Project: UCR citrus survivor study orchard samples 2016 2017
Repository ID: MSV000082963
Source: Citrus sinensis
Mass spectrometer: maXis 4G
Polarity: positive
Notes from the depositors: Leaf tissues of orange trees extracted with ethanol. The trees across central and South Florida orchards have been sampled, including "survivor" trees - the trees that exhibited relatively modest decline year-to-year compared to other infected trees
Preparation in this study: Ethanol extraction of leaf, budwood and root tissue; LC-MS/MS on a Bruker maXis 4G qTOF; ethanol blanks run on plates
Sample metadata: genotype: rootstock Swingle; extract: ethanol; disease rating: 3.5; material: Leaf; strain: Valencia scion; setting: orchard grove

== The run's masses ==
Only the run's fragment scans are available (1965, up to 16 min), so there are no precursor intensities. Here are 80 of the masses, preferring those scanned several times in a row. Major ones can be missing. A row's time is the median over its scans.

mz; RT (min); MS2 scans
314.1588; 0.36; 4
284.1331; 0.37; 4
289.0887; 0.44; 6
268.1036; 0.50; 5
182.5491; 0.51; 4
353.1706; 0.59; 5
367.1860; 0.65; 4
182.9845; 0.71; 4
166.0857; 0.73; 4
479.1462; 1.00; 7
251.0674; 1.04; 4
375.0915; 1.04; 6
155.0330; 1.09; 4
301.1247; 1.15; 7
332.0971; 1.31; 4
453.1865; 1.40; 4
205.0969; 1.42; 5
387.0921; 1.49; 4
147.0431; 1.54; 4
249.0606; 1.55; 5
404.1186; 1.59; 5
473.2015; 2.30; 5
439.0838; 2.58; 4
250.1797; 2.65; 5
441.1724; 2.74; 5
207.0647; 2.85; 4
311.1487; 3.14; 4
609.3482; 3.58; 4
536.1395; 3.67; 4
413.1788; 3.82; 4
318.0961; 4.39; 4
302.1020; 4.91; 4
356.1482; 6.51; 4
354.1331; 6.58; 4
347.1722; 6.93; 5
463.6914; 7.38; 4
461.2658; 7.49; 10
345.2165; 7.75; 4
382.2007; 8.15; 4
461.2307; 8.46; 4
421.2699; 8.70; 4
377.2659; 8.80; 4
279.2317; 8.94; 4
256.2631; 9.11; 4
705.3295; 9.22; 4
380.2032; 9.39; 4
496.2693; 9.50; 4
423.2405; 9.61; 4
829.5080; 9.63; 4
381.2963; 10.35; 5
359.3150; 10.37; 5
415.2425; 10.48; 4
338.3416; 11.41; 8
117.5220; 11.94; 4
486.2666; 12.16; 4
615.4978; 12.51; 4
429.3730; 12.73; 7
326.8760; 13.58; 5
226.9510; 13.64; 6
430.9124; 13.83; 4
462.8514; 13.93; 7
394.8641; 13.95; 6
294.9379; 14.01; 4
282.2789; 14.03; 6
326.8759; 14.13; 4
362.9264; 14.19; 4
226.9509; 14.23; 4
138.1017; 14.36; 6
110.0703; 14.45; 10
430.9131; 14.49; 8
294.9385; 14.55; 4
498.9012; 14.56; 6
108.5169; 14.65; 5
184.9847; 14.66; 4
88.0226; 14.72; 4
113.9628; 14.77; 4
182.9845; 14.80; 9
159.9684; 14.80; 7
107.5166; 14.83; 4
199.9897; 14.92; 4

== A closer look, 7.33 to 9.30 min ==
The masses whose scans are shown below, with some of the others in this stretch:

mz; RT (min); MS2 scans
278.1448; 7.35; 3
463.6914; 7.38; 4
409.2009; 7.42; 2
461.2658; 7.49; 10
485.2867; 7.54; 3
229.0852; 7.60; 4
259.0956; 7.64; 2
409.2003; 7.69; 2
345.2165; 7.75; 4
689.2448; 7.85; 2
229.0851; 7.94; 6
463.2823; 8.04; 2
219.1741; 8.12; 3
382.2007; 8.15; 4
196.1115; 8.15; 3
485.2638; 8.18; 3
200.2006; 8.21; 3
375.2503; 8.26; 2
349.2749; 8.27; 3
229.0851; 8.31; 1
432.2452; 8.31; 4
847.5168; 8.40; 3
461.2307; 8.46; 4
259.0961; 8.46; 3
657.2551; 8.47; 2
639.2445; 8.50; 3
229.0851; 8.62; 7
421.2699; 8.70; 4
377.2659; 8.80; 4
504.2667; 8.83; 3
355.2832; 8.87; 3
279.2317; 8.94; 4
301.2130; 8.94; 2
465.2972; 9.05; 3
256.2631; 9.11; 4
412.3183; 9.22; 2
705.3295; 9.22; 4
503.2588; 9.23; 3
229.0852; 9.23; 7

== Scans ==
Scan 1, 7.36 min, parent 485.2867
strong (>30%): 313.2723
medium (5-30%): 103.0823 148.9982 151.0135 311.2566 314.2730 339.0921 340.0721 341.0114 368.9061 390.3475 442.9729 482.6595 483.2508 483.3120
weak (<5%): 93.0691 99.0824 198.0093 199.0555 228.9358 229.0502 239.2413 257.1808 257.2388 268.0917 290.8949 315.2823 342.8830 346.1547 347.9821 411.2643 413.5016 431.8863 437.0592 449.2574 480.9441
Likely the lipid LPG 16:0 (C22H45O9P, [M+H]+).
Assigned peaks: 148.9982: C4H6O4P+ | 311.2566: C19H35O3+ | 313.2723: C19H37O3+

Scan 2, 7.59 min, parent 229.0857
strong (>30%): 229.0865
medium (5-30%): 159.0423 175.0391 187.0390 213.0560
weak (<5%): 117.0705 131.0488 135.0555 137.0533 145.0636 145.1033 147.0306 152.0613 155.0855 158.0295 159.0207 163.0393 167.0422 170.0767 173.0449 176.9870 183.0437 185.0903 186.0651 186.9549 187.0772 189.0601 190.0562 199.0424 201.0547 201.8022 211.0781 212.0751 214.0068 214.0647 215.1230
The ion is C14H13O3+.
Assigned peaks: 117.0705: C9H9+ | 131.0488: C9H7O+ (C5H6O2 lost) | 145.0636: C10H9O+ (C4H4O2 lost) | 155.0855: C12H11+ (C2H2O3 lost) | 163.0393: C9H7O3+ (C5H6 lost) | 175.0391: C10H7O3+ (C4H6 lost) | 183.0437: C12H7O2+ (C2H6O lost) | 187.0390: C11H7O3+ (C3H6 lost) | 201.0547: C12H9O3+ (C2H4 lost) | 213.0560: C13H9O3+ (CH4 lost) | 229.0865: C14H13O3+ precursor
Candidates, with the chance of each: Seselin, CC1(C)C=Cc2c(ccc3ccc(=O)oc23)O1 as [M+H]+: 6% | 2,2-dimethylpyrano[3,2-c]chromen-5-one, CC1(C)C=Cc2c(c3ccccc3oc2=O)O1 as [M+H]+: 5% | Marmesin, CC(C)(O)C1Cc2cc3ccc(=O)oc3cc2O1 as [M+H-H2O]+: 4% | not listed: 85%

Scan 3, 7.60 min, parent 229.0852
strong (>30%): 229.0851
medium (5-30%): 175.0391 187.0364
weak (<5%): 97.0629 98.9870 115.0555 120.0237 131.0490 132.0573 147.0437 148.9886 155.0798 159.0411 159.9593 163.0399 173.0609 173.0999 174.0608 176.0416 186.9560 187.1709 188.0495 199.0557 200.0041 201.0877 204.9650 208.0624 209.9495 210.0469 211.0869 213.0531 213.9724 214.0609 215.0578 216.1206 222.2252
The ion is C14H13O3+.
Assigned peaks: 131.0490: C9H7O+ (C5H6O2 lost) | 147.0437: C9H7O2+ (C5H6O lost) | 163.0399: C9H7O3+ (C5H6 lost) | 173.0609: C11H9O2+ (C3H4O lost) | 175.0391: C10H7O3+ (C4H6 lost) | 213.0531: C13H9O3+ (CH4 lost) | 229.0851: C14H13O3+ precursor
Candidates for C14H14O4 [M+H-H2O]+, with the chance of each: Marmesin, CC(C)(O)C1Cc2cc3ccc(=O)oc3cc2O1: 9% | Aegelinol, CC1(C)Oc2cc3oc(=O)ccc3cc2CC1O: 4% | not listed: 87%

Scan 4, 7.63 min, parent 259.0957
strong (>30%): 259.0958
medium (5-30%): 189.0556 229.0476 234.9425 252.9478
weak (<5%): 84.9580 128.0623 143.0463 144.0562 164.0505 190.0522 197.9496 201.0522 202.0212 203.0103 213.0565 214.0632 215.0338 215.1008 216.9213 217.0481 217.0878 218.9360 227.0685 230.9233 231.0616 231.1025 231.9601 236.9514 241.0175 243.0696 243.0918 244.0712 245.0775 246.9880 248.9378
The ion is C15H15O4+.
Assigned peaks: 189.0556: C11H9O3+ (C4H6O lost) | 215.0338: C12H7O4+ (C3H8 lost) | 217.0481: C12H9O4+ (C3H6 lost) | 227.0685: C14H11O3+ (CH4O lost) | 229.0476: C13H9O4+ (C2H6 lost) | 231.1025: C14H15O3+ (CO lost) | 259.0958: C15H15O4+ precursor
Candidates for C15H14O4 [M+H]+, with the chance of each: Xanthoxyletin, COc1c2c(cc3oc(=O)ccc13)OC(C)(C)C=C2: 6% | 5-Methoxyseselin, COc1cc2c(c3oc(=O)ccc13)C=CC(C)(C)O2: 5% | Alloxanthoxyletin, COc1cc2oc(=O)ccc2c2c1C=CC(C)(C)O2: 4% | not listed: 85%

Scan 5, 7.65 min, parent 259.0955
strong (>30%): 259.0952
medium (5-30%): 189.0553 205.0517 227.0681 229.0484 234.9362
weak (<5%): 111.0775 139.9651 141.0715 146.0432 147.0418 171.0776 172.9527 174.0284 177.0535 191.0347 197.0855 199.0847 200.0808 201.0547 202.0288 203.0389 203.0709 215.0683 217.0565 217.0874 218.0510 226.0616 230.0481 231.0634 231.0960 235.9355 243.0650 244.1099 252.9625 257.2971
The ion is C15H15O4+.
Assigned peaks: 177.0535: C10H9O3+ (C5H6O lost) | 189.0553: C11H9O3+ (C4H6O lost) | 191.0347: C10H7O4+ (C5H8 lost) | 201.0547: C12H9O3+ (C3H6O lost) | 203.0709: C12H11O3+ (C3H4O lost) | 215.0683: C13H11O3+ (C2H4O lost) | 217.0874: C13H13O3+ (C2H2O lost) | 227.0681: C14H11O3+ (CH4O lost) | 229.0484: C13H9O4+ (C2H6 lost) | 231.0634: C13H11O4+ (C2H4 lost) | 243.0650: C14H11O4+ (CH4 lost) | 259.0952: C15H15O4+ precursor
Candidates for C15H14O4 [M+H]+, with the chance of each: 4-methoxy-8,8-dimethylpyrano[2,3-f]chromen-2-one, COc1cc(=O)oc2c3c(ccc12)OC(C)(C)C=C3: 12% | Xanthoxyletin, COc1c2c(cc3oc(=O)ccc13)OC(C)(C)C=C2: 8% | Alloxanthoxyletin, COc1cc2oc(=O)ccc2c2c1C=CC(C)(C)O2: 5% | 5-Methoxyseselin, COc1cc2c(c3oc(=O)ccc13)C=CC(C)(C)O2: 5% | not listed: 70%

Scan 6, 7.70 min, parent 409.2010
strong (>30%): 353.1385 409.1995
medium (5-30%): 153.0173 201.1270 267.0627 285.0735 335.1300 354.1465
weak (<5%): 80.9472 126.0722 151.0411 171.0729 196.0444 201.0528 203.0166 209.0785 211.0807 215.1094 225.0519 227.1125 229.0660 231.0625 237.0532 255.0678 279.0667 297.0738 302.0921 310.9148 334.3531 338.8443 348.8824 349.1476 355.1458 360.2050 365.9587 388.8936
Likely formula C25H28O5 ([M+H]+, ion C25H29O5+).
Assigned peaks: 153.0173: C7H5O4+ | 201.0528: C12H9O3+ | 201.1270: C14H17O+ | 237.0532: C15H9O3+ | 267.0627: C16H11O4+ | 279.0667: C17H11O4+ | 285.0735: C16H13O5+ | 297.0738: C17H13O5+ | 335.1300: C21H19O4+ (C4H10O lost) | 353.1385: C21H21O5+ (C4H8 lost) | 409.1995: C25H29O5+ precursor
Candidates for C25H28O5 [M+H]+, with the chance of each: Abyssinone V, CC(C)=CCc1cc(C2CC(=O)c3c(O)cc(O)cc3O2)cc(CC=C(C)C)c1O: 36% | CC(C)=CCc1cc(C2CC(=O)c3c(O)cc(O)cc3O2)cc2c1OC(C)(C)CC2: 5% | not listed: 59%

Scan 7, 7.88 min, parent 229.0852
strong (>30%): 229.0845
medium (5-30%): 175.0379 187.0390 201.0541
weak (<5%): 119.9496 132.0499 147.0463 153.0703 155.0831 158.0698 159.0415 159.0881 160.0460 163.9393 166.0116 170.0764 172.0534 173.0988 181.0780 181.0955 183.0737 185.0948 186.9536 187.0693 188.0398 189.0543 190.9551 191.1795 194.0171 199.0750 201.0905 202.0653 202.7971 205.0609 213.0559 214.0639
The ion is C14H13O3+. Likely class: Coumarins and derivatives.
Assigned peaks: 153.0703: C12H9+ (C2H4O3 lost) | 175.0379: C10H7O3+ (C4H6 lost) | 185.0948: C13H13O+ (CO2 lost) | 187.0390: C11H7O3+ (C3H6 lost) | 189.0543: C11H9O3+ (C3H4 lost) | 199.0750: C13H11O2+ (CH2O lost) | 201.0541: C12H9O3+ (C2H4 lost) | 201.0905: C13H13O2+ (CO lost) | 213.0559: C13H9O3+ (CH4 lost) | 229.0845: C14H13O3+ precursor
Candidates for C14H12O3 [M+H]+, with the chance of each: angenomalin, C=C(C)C1Cc2c(ccc3ccc(=O)oc23)O1: 13% | 2-prop-1-en-2-yl-2,3-dihydrofuro[2,3-g]chromen-6-one, C=C(C)C1Cc2cc3oc(=O)ccc3cc2O1: 8% | not listed: 79%

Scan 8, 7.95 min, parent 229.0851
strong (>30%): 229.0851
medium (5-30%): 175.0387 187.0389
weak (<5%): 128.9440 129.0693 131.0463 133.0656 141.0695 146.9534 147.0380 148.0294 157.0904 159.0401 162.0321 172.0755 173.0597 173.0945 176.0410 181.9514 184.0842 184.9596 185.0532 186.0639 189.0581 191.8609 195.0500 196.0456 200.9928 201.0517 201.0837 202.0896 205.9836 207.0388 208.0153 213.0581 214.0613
The ion is C14H13O3+. Likely class: Coumarins and derivatives.
Assigned peaks: 129.0693: C10H9+ | 133.0656: C9H9O+ (C5H4O2 lost) | 141.0695: C11H9+ (C3H4O3 lost) | 173.0597: C11H9O2+ (C3H4O lost) | 173.0945: C12H13O+ (C2O2 lost) | 175.0387: C10H7O3+ (C4H6 lost) | 187.0389: C11H7O3+ (C3H6 lost) | 229.0851: C14H13O3+ precursor

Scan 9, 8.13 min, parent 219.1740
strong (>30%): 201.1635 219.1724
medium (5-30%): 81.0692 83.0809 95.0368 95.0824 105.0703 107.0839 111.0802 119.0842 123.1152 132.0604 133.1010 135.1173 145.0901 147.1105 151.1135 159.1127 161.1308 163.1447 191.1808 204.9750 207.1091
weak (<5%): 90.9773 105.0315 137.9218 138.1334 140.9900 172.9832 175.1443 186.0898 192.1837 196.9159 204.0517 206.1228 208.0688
The ion is C15H23O+.
Assigned peaks: 81.0692: C6H9+ | 105.0703: C8H9+ | 111.0802: C7H11O+ | 119.0842: C9H11+ | 123.1152: C9H15+ (C6H8O lost) | 133.1010: C10H13+ (C5H10O lost) | 135.1173: C10H15+ (C5H8O lost) | 191.1808: C14H23+ (CO lost) | 201.1635: C15H21+ (H2O lost) | 219.1724: C15H23O+ precursor

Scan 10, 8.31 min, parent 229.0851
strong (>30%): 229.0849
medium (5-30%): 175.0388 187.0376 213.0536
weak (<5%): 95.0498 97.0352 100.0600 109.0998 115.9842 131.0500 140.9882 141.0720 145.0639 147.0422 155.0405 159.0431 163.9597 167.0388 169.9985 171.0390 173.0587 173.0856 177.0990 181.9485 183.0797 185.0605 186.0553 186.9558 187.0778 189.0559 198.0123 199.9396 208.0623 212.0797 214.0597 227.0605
The ion is C14H13O3+. Likely class: Coumarins and derivatives.
Assigned peaks: 95.0498: C6H7O+ | 131.0500: C9H7O+ (C5H6O2 lost) | 145.0639: C10H9O+ (C4H4O2 lost) | 159.0431: C10H7O2+ (C4H6O lost) | 173.0587: C11H9O2+ (C3H4O lost) | 175.0388: C10H7O3+ (C4H6 lost) | 183.0797: C13H11O+ (CH2O2 lost) | 185.0605: C12H9O2+ (C2H4O lost) | 187.0376: C11H7O3+ (C3H6 lost) | 189.0559: C11H9O3+ (C3H4 lost) | 213.0536: C13H9O3+ (CH4 lost) | 229.0849: C14H13O3+ precursor

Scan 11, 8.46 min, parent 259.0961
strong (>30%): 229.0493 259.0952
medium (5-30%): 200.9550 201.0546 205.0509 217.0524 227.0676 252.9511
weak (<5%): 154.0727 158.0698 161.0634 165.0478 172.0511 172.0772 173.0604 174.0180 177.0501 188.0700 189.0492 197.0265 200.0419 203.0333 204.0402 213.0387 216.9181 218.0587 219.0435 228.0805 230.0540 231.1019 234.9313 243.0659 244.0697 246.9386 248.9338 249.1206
The ion is C15H15O4+.
Assigned peaks: 173.0604: C11H9O2+ (C4H6O2 lost) | 201.0546: C12H9O3+ (C3H6O lost) | 203.0333: C11H7O4+ (C4H8 lost) | 205.0509: C11H9O4+ (C4H6 lost) | 229.0493: C13H9O4+ (C2H6 lost) | 231.1019: C14H15O3+ (CO lost) | 243.0659: C14H11O4+ (CH4 lost) | 259.0952: C15H15O4+ precursor
Candidates for C15H14O4 [M+H]+, with the chance of each: 5-Methoxyseselin, COc1cc2c(c3oc(=O)ccc13)C=CC(C)(C)O2: 10% | not listed: 90%

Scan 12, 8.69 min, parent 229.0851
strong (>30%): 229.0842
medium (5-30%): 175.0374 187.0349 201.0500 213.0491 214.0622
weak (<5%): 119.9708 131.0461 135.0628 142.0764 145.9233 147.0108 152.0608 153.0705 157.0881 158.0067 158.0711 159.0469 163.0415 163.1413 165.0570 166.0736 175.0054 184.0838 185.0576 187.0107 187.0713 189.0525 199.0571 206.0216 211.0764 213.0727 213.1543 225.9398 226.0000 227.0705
The ion is C14H13O3+.
Assigned peaks: 153.0705: C12H9+ (C2H4O3 lost) | 175.0374: C10H7O3+ (C4H6 lost) | 211.0764: C14H11O2+ (H2O lost) | 229.0842: C14H13O3+ precursor

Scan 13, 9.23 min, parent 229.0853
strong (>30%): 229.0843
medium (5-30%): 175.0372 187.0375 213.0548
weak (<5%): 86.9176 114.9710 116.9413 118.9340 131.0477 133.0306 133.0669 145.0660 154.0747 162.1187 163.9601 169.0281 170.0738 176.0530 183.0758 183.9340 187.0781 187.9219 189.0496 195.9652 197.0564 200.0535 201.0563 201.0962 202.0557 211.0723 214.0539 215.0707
Likely formula C14H12O3 ([M+H]+, ion C14H13O3+).
Assigned peaks: 131.0477: C9H7O+ (C5H6O2 lost) | 145.0660: C10H9O+ (C4H4O2 lost) | 175.0372: C10H7O3+ (C4H6 lost) | 187.0375: C11H7O3+ (C3H6 lost) | 213.0548: C13H9O3+ (CH4 lost) | 215.0707: C13H11O3+ (CH2 lost) | 229.0843: C14H13O3+ precursor

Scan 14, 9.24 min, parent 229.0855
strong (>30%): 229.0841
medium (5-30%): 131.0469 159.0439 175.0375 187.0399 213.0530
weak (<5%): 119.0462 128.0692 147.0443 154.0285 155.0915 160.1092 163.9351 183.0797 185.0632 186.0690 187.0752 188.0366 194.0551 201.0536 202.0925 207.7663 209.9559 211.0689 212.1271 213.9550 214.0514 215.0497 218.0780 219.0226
Likely formula C14H12O3 ([M+H]+, ion C14H13O3+).
Assigned peaks: 147.0443: C9H7O2+ (C5H6O lost) | 159.0439: C10H7O2+ (C4H6O lost) | 175.0375: C10H7O3+ (C4H6 lost) | 183.0797: C13H11O+ (CH2O2 lost) | 187.0399: C11H7O3+ (C3H6 lost) | 201.0536: C12H9O3+ (C2H4 lost) | 213.0530: C13H9O3+ (CH4 lost) | 229.0841: C14H13O3+ precursor
Candidates, with the chance of each: Marmesin, CC(C)(O)C1Cc2cc3ccc(=O)oc3cc2O1 as [M+H-H2O]+: 9% | Aegelinol, CC1(C)Oc2cc3oc(=O)ccc3cc2CC1O as [M+H-H2O]+: 5% | CC1(C)Oc2ccc3ccc(=O)oc3c2CC1O as [M+H-H2O]+: 3% | angenomalin, C=C(C)C1Cc2c(ccc3ccc(=O)oc23)O1 as [M+H]+: 3% | not listed: 80%

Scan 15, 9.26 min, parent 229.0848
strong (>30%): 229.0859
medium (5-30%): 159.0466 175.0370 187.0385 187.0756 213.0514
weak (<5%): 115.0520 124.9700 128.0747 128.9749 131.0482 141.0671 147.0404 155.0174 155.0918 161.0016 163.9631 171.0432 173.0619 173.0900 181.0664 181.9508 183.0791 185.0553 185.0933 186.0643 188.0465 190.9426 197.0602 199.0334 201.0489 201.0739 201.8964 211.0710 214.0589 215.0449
The ion is C14H13O3+.

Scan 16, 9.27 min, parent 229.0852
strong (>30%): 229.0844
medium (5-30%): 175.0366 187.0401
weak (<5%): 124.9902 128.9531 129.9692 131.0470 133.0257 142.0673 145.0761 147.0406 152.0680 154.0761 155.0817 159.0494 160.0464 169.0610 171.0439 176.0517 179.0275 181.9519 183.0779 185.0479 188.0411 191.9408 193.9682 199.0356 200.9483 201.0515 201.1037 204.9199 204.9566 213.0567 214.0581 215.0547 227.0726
The ion is C14H13O3+.

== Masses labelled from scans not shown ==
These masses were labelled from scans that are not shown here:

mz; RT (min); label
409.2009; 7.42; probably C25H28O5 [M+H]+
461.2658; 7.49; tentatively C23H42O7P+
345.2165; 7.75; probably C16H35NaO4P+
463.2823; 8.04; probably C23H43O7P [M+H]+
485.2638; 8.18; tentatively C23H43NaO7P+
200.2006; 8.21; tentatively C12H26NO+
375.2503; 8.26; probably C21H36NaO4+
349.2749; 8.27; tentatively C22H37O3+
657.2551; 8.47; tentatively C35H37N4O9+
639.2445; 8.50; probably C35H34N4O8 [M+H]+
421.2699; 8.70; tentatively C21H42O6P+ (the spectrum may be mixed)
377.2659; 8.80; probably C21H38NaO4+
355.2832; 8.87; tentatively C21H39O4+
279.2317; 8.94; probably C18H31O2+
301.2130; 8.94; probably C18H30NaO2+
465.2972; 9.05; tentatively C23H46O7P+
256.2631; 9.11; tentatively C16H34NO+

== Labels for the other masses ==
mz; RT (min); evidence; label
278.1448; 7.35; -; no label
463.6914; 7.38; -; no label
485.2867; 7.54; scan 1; likely LPG 16:0, C22H45O9P [M+H]+
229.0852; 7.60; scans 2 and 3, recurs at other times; C14H13O3+ (perhaps background, or a peak's tail)
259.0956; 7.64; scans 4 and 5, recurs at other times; C15H15O4+ (perhaps background, or a peak's tail)
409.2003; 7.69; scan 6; probably C25H28O5 [M+H]+
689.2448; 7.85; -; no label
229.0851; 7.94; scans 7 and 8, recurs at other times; C14H13O3+ (perhaps background, or a peak's tail)
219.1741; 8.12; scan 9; C15H23O+
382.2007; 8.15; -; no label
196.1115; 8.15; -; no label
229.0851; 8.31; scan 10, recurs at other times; C14H13O3+ (perhaps background, or a peak's tail)
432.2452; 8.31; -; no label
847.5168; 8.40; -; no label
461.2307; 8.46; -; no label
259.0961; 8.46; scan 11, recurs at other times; C15H15O4+ (perhaps background, or a peak's tail)
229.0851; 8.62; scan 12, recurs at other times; C14H13O3+ (perhaps background, or a peak's tail)
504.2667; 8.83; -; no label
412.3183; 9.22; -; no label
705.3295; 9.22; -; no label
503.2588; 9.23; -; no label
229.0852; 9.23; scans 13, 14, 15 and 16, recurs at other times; probably C14H12O3 [M+H]+ (perhaps background, or a peak's tail)